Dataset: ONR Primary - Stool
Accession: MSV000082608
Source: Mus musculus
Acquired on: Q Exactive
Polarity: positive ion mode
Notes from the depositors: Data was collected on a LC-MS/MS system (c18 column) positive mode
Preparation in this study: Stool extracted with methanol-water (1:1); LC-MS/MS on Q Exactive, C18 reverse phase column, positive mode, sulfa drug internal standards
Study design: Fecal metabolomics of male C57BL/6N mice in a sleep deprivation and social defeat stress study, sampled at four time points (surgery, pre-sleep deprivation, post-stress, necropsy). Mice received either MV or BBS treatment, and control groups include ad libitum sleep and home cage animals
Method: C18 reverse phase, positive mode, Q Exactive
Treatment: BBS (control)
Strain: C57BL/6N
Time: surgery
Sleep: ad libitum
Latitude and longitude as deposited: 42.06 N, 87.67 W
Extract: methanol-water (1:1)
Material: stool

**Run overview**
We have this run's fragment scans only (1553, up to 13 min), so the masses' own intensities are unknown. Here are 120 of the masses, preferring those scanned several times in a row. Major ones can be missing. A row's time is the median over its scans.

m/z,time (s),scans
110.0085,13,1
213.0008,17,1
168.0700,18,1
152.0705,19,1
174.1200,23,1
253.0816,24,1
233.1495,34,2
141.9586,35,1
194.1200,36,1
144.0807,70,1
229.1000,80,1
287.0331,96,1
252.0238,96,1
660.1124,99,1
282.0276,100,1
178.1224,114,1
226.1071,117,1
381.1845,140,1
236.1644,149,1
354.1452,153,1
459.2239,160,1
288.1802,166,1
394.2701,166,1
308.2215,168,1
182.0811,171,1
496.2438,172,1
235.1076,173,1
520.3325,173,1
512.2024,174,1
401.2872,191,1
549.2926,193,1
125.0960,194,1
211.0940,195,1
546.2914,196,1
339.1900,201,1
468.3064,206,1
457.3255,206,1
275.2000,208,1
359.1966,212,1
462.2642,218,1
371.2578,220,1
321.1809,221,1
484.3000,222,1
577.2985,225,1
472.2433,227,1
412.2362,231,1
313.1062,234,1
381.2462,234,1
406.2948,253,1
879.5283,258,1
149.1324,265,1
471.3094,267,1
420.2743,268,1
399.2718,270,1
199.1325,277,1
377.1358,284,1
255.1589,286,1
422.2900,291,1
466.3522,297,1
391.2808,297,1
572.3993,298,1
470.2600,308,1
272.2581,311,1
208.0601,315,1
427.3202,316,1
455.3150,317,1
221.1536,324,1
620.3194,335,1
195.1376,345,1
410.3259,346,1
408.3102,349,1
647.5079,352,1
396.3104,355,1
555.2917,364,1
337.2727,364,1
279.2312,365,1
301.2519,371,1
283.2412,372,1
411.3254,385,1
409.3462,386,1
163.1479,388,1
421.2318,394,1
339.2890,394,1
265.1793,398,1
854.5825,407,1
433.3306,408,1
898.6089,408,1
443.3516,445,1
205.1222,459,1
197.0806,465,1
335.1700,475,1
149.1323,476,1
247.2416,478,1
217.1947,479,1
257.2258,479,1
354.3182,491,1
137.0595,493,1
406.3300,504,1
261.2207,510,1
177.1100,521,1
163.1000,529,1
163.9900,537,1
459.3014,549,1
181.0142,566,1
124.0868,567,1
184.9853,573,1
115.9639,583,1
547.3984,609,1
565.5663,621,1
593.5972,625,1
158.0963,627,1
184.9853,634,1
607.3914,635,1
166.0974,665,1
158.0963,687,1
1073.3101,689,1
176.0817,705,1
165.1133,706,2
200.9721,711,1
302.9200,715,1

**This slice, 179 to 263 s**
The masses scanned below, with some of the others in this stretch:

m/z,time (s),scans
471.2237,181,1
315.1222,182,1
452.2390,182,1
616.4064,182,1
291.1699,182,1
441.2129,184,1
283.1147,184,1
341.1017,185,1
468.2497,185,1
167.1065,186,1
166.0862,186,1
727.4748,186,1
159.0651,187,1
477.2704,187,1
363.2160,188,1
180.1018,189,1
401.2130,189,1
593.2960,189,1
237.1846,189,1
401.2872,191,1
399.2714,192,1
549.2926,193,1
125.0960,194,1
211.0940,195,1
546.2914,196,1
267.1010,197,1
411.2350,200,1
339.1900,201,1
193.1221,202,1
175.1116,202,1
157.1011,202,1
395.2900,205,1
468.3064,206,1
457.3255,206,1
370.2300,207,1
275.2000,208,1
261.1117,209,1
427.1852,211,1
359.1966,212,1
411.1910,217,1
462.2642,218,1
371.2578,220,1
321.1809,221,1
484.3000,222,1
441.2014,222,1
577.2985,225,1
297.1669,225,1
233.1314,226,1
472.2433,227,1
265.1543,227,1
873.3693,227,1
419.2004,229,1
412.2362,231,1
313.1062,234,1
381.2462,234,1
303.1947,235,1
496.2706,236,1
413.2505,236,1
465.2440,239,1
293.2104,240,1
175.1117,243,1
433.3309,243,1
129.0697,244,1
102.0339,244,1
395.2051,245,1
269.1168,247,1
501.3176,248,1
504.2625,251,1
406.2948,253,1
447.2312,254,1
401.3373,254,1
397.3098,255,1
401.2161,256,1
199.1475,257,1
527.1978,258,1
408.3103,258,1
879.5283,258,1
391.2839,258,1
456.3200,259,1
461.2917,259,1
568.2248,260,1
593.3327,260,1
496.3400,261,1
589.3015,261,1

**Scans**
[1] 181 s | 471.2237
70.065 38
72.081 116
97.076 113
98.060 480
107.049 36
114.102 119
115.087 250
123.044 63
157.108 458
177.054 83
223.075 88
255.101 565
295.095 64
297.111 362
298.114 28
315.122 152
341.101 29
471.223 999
Low-mass fragments fit 157.108 C6H13N4O+, 123.044 C7H7O2+, 115.087 C5H11N2O+, 114.102 C5H12N3+, 107.049 C7H7O+, 98.060 C5H8NO+, 97.076 C5H9N2+, 72.081 C4H10N+, 70.065 C4H8N+. Ranked ion formulas (unconfirmed): C24H31N4O6+, score 0.09. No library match.

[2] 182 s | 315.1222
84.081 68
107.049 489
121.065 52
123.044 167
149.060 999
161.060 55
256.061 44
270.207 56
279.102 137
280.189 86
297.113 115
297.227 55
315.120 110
C18H19O5+; most likely C18H18O5 as [M+H]+. No structure assigned. Confidence 0.97. Class: Furanoid lignans.
Peak assignments:
- m/z 315.120 precursor
- m/z 297.113 C18H17O4+ (loss of H2O)
- m/z 279.102 C18H15O3+ (loss of 2 H2O)
- m/z 161.060 C10H9O2+
- m/z 149.060 C9H9O2+
- m/z 123.044 C7H7O2+
- m/z 121.065 C8H9O+
- m/z 107.049 C7H7O+
Ranked candidates for C18H18O5 [M+H]+:
- 4-Hydroxyenterolactone, O=C1OCC(Cc2cccc(O)c2)C1Cc1ccc(O)c(O)c1 (0.23)
- 4'-Hydroxyenterolactone, O=C1OCC(Cc2ccc(O)c(O)c2)C1Cc1cccc(O)c1 (0.20)
- 5-Hydroxyenterolactone, O=C1OCC(Cc2cccc(O)c2)C1Cc1cc(O)cc(O)c1 (0.06)
- 2'-Hydroxyenterolactone, O=C1OCC(Cc2cccc(O)c2O)C1Cc1cccc(O)c1 (0.05)
- other (0.46)

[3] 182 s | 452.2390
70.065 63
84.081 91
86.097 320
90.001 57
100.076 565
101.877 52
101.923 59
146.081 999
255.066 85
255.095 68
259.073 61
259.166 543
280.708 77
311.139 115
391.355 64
C22H34N3O7+; most likely C22H33N3O7 as [M+H]+. No structure assigned. Confidence 0.87. Class: Carboxylic acids and derivatives.
Peak assignments:
- m/z 259.166 C12H23N2O4+
- m/z 146.081 C6H12NO3+
- m/z 100.076 C5H10NO+
- m/z 86.097 C5H12N+
- m/z 84.081 C5H10N+
- m/z 70.065 C4H8N+

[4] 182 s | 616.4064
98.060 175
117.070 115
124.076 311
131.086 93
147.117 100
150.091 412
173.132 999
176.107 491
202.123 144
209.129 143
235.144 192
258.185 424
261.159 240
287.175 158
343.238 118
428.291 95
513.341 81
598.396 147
Losses from the precursor: H2O to 598.396. Low-mass fragments fit 173.132 C13H17+, 150.091 C9H12NO+, 147.117 C11H15+, 131.086 C10H11+, 124.076 C7H10NO+, 117.070 C9H9+, 98.060 C5H8NO+. No confident formula. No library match.

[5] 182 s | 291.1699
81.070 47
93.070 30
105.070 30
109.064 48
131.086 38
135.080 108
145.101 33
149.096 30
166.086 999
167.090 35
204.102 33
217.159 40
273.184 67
Ranked ion formulas (unconfirmed): C16H23N2O3+, score 0.60. The first would be C16H22N2O3 as [M+H]+. Under C16H23N2O3+: assigned product ions: 166.086 C9H12NO2+, 135.080 C9H11O+, 109.064 C7H9O+, 81.070 C6H9+. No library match.

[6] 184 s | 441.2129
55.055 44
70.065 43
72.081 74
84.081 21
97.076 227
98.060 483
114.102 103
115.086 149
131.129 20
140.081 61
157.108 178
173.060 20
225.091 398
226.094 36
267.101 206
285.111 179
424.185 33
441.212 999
C23H29N4O5+; most likely C23H28N4O5 as [M+H]+. No structure assigned. Confidence 0.77.
Peak assignments:
- m/z 441.212 precursor
- m/z 424.185 C23H26N3O5+ (loss of NH3)
- m/z 285.111 C17H17O4+
- m/z 267.101 C17H15O3+
- m/z 225.091 C15H13O2+
- m/z 173.060 C11H9O2+
- m/z 157.108 C6H13N4O+
- m/z 140.081 C6H10N3O+
- m/z 131.129 C5H15N4+
- m/z 115.086 C5H11N2O+
- m/z 114.102 C5H12N3+
- m/z 98.060 C5H8NO+
- m/z 97.076 C5H9N2+
- m/z 84.081 C5H10N+
- m/z 72.081 C4H10N+
- m/z 70.065 C4H8N+
- m/z 55.055 C4H7+
Ranked candidates for C23H28N4O5 [M+H]+:
- N=C(N)NCCCCNC(=O)C1c2cc(CCC(=O)O)ccc2OC1c1ccc(O)cc1 (in silico) (0.13)
- N=C(N)NCCCCNC(=O)C1C(c2ccc(O)cc2)C(C(=O)O)C1c1ccc(O)cc1 (in silico) (0.03)
- other (0.84)

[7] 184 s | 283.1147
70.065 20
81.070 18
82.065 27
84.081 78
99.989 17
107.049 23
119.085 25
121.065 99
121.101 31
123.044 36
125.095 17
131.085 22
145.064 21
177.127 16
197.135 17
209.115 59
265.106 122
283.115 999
Losses from the precursor: C2H2O3 to 209.115. Low-mass fragments fit 131.085 C10H11+, 121.101 C9H13+, 121.065 C8H9O+, 119.085 C9H11+, 107.049 C7H7O+, 84.081 C5H10N+, 82.065 C5H8N+, 81.070 C6H9+, 70.065 C4H8N+. Often a marker: 84.081 (lysine or pipecolate immonium), 70.065 (proline immonium); isomers are possible. No confident formula. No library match.

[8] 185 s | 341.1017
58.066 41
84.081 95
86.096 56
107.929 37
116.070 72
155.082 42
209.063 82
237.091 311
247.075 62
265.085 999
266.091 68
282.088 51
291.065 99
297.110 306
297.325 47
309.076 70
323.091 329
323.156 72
C19H17O6+; most likely C19H16O6 as [M+H]+. No structure assigned. Confidence 0.73.
Peak assignments:
- m/z 323.091 C19H15O5+ (loss of H2O)
- m/z 309.076 C18H13O5+ (loss of CH4O)
- m/z 291.065 C18H11O4+
- m/z 265.085 C17H13O3+ (loss of C2H4O3)
- m/z 247.075 C17H11O2+ (loss of C2H6O4)
- m/z 237.091 C16H13O2+

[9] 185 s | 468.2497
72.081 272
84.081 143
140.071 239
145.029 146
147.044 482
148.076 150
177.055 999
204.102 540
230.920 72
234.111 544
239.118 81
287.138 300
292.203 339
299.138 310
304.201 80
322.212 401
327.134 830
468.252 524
Low-mass fragments fit 140.071 C7H10NO2+, 84.081 C5H10N+, 72.081 C4H10N+. No confident formula. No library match. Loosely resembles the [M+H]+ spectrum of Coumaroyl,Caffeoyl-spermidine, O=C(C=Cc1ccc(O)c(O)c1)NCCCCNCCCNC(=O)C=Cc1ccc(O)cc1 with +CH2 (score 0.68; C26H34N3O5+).

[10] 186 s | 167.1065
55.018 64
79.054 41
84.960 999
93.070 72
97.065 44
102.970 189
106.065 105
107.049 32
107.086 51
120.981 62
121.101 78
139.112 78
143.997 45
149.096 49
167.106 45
Ion formula C10H15O2+; adduct and structure open. Much of the strong signal is not assigned to this ion.

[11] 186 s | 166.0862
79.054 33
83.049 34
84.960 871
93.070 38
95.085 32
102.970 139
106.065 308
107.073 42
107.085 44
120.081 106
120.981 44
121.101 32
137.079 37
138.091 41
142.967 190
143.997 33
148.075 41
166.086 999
C9H12NO2+; most likely C9H11NO2 as [M+H]+. No structure assigned.

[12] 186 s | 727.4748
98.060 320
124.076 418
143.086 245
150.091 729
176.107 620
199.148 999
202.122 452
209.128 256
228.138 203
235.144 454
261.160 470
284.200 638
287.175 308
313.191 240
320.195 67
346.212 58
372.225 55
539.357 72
Low-mass fragments fit 150.091 C9H12NO+, 143.086 C11H11+, 124.076 C7H10NO+, 98.060 C5H8NO+. No confident formula. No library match.

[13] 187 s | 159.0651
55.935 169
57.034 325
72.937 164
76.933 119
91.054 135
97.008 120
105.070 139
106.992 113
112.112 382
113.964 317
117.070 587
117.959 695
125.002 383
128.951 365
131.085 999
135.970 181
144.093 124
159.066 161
Ion formula probably C7H11O4+. This scan alone may not settle the call.

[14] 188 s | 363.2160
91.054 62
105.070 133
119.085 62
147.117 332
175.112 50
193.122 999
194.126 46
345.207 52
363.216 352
C21H31O5+; most likely C21H30O5 as [M+H]+. No structure assigned. Confidence 0.72.
Peak assignments:
- m/z 363.216 precursor
- m/z 345.207 C21H29O4+ (loss of H2O)
- m/z 193.122 C12H17O2+
- m/z 175.112 C12H15O+
- m/z 147.117 C11H15+
- m/z 119.085 C9H11+
- m/z 105.070 C8H9+
- m/z 91.054 C7H7+

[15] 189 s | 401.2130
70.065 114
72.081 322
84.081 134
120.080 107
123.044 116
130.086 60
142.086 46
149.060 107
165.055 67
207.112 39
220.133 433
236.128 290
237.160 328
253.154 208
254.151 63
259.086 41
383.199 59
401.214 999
Low-mass fragments fit 142.086 C7H12NO2+, 130.086 C6H12NO2+, 123.044 C7H7O2+, 120.080 C8H10N+, 84.081 C5H10N+, 72.081 C4H10N+, 70.065 C4H8N+. Often a marker: 120.080 (phenylalanine immonium), 84.081 (lysine or pipecolate immonium), 70.065 (proline immonium); isomers are possible. Ranked ion formulas (unconfirmed): C15H33N2O10+, score 0.19. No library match.

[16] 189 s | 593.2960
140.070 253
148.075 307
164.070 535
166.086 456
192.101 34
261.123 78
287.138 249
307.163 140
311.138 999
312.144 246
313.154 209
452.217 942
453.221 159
C32H41N4O7+; most likely C32H40N4O7 as [M+H]+. No structure assigned. Confidence 0.88. Class: Tetrapyrroles and derivatives.
Peak assignments:
- m/z 452.217 C25H30N3O5+
- m/z 313.154 C18H21N2O3+
- m/z 311.138 C18H19N2O3+
- m/z 287.138 C16H19N2O3+
- m/z 261.123 C14H17N2O3+
- m/z 166.086 C9H12NO2+
- m/z 164.070 C9H10NO2+
- m/z 148.075 C9H10NO+
- m/z 140.070 C7H10NO2+

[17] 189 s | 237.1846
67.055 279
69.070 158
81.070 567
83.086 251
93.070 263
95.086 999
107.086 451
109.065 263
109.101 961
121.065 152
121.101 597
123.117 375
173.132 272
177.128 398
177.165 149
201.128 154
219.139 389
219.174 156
Losses from the precursor: H2O to 219.174, C2H4O2 to 177.165. Low-mass fragments fit 123.117 C9H15+, 121.101 C9H13+, 121.065 C8H9O+, 109.101 C8H13+, 109.065 C7H9O+, 107.086 C8H11+, 95.086 C7H11+, 93.070 C7H9+, 83.086 C6H11+, 81.070 C6H9+, 69.070 C5H9+, 67.055 C5H7+. No confident formula. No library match.

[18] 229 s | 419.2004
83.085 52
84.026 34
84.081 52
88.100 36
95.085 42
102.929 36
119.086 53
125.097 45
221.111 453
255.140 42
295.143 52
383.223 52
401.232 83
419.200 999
Losses from the precursor: HCl to 383.223. Low-mass fragments fit 125.097 C8H13O+, 119.086 C9H11+, 95.085 C7H11+, 84.081 C5H10N+, 83.085 C6H11+. No confident formula. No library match.

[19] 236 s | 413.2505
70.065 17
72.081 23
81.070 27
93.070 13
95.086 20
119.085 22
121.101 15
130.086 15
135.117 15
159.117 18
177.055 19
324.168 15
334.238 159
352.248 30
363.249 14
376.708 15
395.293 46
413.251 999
Low-mass fragments fit 159.117 C12H15+, 135.117 C10H15+, 130.086 C6H12NO2+, 121.101 C9H13+, 119.085 C9H11+, 95.086 C7H11+, 93.070 C7H9+, 81.070 C6H9+, 72.081 C4H10N+, 70.065 C4H8N+. No confident formula. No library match.

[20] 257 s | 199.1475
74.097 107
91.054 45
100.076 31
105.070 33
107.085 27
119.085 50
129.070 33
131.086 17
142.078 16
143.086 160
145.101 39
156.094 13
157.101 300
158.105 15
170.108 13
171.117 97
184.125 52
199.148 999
Ion formula probably C15H19+. Confidence 0.64.
Peak assignments:
- m/z 199.148 precursor
- m/z 184.125 C14H16+•
- m/z 171.117 C13H15+ (loss of C2H4)
- m/z 157.101 C12H13+ (loss of C3H6)
- m/z 145.101 C11H13+ (loss of C4H6)
- m/z 143.086 C11H11+ (loss of C4H8)
- m/z 131.086 C10H11+ (loss of C5H8)
- m/z 129.070 C10H9+ (loss of C5H10)
- m/z 119.085 C9H11+ (loss of C6H8)
- m/z 107.085 C8H11+ (loss of C7H8)
- m/z 105.070 C8H9+ (loss of C7H10)
- m/z 91.054 C7H7+

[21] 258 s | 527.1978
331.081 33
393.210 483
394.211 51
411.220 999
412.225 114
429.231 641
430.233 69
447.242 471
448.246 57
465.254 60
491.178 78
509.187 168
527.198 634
Losses from the precursor: H2O to 509.187, SO3 to 447.242. Ranked ion formulas (unconfirmed): C23H35N4O6S2+, score 0.10. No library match.

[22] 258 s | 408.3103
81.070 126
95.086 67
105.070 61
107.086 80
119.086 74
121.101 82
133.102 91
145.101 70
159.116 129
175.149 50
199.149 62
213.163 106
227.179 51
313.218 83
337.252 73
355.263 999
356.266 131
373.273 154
[M+NH4]+ of C24H38O4; a weak lead is 7alpha-hydroxy-3-oxo-5beta-cholan-24-oate, CC(CCC(=O)O)C1CCC2C3C(O)CC4CC(=O)CCC4(C)C3CCC12C or something close to it. Confidence 0.68. Class: Steroids and steroid derivatives.
Peak assignments:
- m/z 373.273 C24H37O3+ (loss of H2O + NH3)
- m/z 355.263 C24H35O2+ (loss of 2 H2O + NH3)
- m/z 337.252 C24H33O+
- m/z 213.163 C16H21+
- m/z 199.149 C15H19+
- m/z 175.149 C13H19+
- m/z 159.116 C12H15+
- m/z 145.101 C11H13+
- m/z 133.102 C10H13+
- m/z 121.101 C9H13+
- m/z 119.086 C9H11+
- m/z 107.086 C8H11+
- m/z 105.070 C8H9+
- m/z 95.086 C7H11+
- m/z 81.070 C6H9+

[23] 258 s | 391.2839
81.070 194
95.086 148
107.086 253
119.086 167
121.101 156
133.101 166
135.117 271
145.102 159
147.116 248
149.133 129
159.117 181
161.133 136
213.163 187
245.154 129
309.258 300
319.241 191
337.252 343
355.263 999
Elutes with scan 22, and together they fit one molecule, C24H38O4, as [M+NH4]+ there and [M+H]+ here. Without that clue: Putatively 12-Ketolithocholic acid (C24H38O4, [M+H]+): C(C)(CCC(=O)O)C1CCC2C3CCC4CC(O)CCC4(C)C3CC(=O)C12C. Compound class: Steroids and steroid derivatives.
Peak assignments:
- m/z 355.263 C24H35O2+ (loss of 2 H2O)
- m/z 337.252 C24H33O+ (loss of 3 H2O)
- m/z 319.241 C24H31+
- m/z 309.258 C23H33+
- m/z 245.154 C16H21O2+
- m/z 213.163 C16H21+
- m/z 161.133 C12H17+
- m/z 159.117 C12H15+
- m/z 149.133 C11H17+
- m/z 147.116 C11H15+
- m/z 145.102 C11H13+
- m/z 135.117 C10H15+
- m/z 133.101 C10H13+
- m/z 121.101 C9H13+
- m/z 119.086 C9H11+
- m/z 107.086 C8H11+
- m/z 95.086 C7H11+
- m/z 81.070 C6H9+

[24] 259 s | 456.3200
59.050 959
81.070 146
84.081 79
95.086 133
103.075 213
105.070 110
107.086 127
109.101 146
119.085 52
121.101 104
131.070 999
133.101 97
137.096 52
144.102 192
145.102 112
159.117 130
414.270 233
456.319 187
Low-mass fragments fit 159.117 C12H15+, 144.102 C7H14NO2+, 137.096 C9H13O+, 133.101 C10H13+, 131.070 C6H11O3+, 121.101 C9H13+, 119.085 C9H11+, 109.101 C8H13+, 107.086 C8H11+, 105.070 C8H9+, 103.075 C5H11O2+, 95.086 C7H11+, 84.081 C5H10N+, 81.070 C6H9+, 59.050 C3H7O+. No confident formula. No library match.

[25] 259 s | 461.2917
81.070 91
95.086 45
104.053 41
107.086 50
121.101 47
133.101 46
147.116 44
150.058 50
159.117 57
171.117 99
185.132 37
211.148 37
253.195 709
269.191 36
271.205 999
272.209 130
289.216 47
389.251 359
Low-mass fragments fit 171.117 C13H15+, 159.117 C12H15+, 107.086 C8H11+, 81.070 C6H9+. No confident formula. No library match.

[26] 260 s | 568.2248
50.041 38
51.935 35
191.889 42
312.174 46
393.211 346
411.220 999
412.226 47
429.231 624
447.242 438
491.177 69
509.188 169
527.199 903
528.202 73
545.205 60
No confident formula. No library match.

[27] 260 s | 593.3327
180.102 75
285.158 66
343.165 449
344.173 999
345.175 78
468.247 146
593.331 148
C33H45N4O6+; most likely C33H44N4O6 as [M+H]+. No structure assigned. Confidence 0.74. Class: Tetrapyrroles and derivatives.
Peak assignments:
- m/z 593.331 precursor
- m/z 344.173 C19H24N2O4+•
- m/z 343.165 C19H23N2O4+
- m/z 180.102 C10H14NO2+
Ranked candidates for C33H44N4O6 [M+H]+:
- CCC1=C(C)C(Cc2[nH]c(C=C3N=C(CC4NC(=O)C(C)C4CC)C(C)=C3CCC(=O)O)c(CCC(=O)O)c2C)NC1=O (in silico) (0.16)
- other (0.84)

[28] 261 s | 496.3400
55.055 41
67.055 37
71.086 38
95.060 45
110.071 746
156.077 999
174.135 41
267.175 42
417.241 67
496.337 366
Low-mass fragments fit 156.077 C6H10N3O2+, 110.071 C5H8N3+. Often a marker: 110.071 (histidine immonium); isomers are possible. No confident formula. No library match.

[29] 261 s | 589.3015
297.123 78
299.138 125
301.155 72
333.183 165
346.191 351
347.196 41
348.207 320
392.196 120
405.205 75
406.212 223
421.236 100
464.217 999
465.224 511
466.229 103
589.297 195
C33H41N4O6+; most likely C33H40N4O6 as [M+H]+. No structure assigned. Confidence 0.83. Class: Tetrapyrroles and derivatives.
Peak assignments:
- m/z 589.297 precursor
- m/z 465.224 C26H31N3O5+•
- m/z 464.217 C26H30N3O5+
- m/z 406.212 C24H28N3O3+
- m/z 405.205 C26H29O4+
- m/z 392.196 C23H26N3O3+
- m/z 348.207 C22H26N3O+
- m/z 346.191 C22H24N3O+
- m/z 333.183 C21H23N3O+•
- m/z 301.155 C17H21N2O3+
- m/z 299.138 C17H19N2O3+
- m/z 297.123 C17H17N2O3+
Ranked candidates for C33H40N4O6 [M+H]+:
- CC=C1C(=CC2=NC(=Cc3[nH]c(CC4NC(=O)C(CC)=C4C)c(C)c3CCC(=O)O)C(CCC(=O)O)=C2C)NC(=O)C1C (in silico) (0.10)
- other (0.90)

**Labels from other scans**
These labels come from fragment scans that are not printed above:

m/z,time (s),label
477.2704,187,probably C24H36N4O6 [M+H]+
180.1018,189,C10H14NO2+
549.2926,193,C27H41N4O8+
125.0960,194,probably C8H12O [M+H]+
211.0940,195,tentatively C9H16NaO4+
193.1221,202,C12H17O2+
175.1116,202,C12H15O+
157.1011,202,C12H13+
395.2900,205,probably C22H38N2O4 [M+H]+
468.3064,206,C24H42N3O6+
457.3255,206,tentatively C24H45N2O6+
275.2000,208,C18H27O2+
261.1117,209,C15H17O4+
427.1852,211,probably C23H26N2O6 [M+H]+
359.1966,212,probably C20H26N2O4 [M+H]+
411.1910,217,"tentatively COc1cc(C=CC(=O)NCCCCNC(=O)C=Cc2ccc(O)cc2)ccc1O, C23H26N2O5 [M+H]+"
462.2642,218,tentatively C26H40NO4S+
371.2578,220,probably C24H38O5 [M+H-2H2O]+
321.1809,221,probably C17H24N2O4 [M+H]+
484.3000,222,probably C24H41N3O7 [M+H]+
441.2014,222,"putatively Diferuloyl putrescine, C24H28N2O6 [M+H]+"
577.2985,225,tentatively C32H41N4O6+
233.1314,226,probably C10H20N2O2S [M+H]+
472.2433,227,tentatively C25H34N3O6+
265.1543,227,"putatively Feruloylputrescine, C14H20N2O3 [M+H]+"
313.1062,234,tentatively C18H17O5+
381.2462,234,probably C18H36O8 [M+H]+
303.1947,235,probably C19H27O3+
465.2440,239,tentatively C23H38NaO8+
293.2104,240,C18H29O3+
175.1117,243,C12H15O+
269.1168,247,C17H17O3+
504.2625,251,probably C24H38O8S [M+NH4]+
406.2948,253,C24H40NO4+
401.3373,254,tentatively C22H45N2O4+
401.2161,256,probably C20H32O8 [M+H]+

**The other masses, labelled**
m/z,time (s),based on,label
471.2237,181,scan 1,unassigned
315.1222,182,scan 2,probably C18H18O5 [M+H]+
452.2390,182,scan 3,probably C22H33N3O7 [M+H]+
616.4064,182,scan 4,unassigned
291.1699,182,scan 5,unassigned
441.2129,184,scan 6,probably C23H28N4O5 [M+H]+
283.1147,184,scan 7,unassigned
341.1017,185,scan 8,probably C19H16O6 [M+H]+
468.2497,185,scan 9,unassigned
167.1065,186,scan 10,probably C10H15O2+ (the spectrum may be mixed)
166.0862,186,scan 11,probably C9H11NO2 [M+H]+
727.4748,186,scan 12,unassigned
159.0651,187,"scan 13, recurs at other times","tentatively C7H11O4+ (perhaps background, or a peak's tail)"
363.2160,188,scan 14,probably C21H30O5 [M+H]+
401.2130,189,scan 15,unassigned
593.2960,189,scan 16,probably C32H40N4O7 [M+H]+
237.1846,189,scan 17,unassigned
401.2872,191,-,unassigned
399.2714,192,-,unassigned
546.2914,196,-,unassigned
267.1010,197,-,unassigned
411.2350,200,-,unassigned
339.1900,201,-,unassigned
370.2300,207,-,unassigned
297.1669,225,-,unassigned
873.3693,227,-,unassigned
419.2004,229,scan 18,unassigned
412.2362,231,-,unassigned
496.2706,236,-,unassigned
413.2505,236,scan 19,unassigned
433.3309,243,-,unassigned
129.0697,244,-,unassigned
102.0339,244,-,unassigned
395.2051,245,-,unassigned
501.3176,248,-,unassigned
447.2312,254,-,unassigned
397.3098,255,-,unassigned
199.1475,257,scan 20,tentatively C15H19+
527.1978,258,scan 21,unassigned
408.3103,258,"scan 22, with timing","tentatively 7alpha-hydroxy-3-oxo-5beta-cholan-24-oate or an isomer, C24H38O4 [M+NH4]+, though it may just be [M+NH4]+ of the molecule that gives 391.2839 (putatively 12-Ketolithocholic acid)"
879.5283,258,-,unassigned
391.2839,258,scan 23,"putatively 12-Ketolithocholic acid, C24H38O4 [M+H]+"
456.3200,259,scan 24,unassigned
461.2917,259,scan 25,unassigned
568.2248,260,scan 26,unassigned
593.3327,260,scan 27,probably C33H44N4O6 [M+H]+
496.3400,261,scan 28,unassigned
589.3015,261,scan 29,probably C33H40N4O6 [M+H]+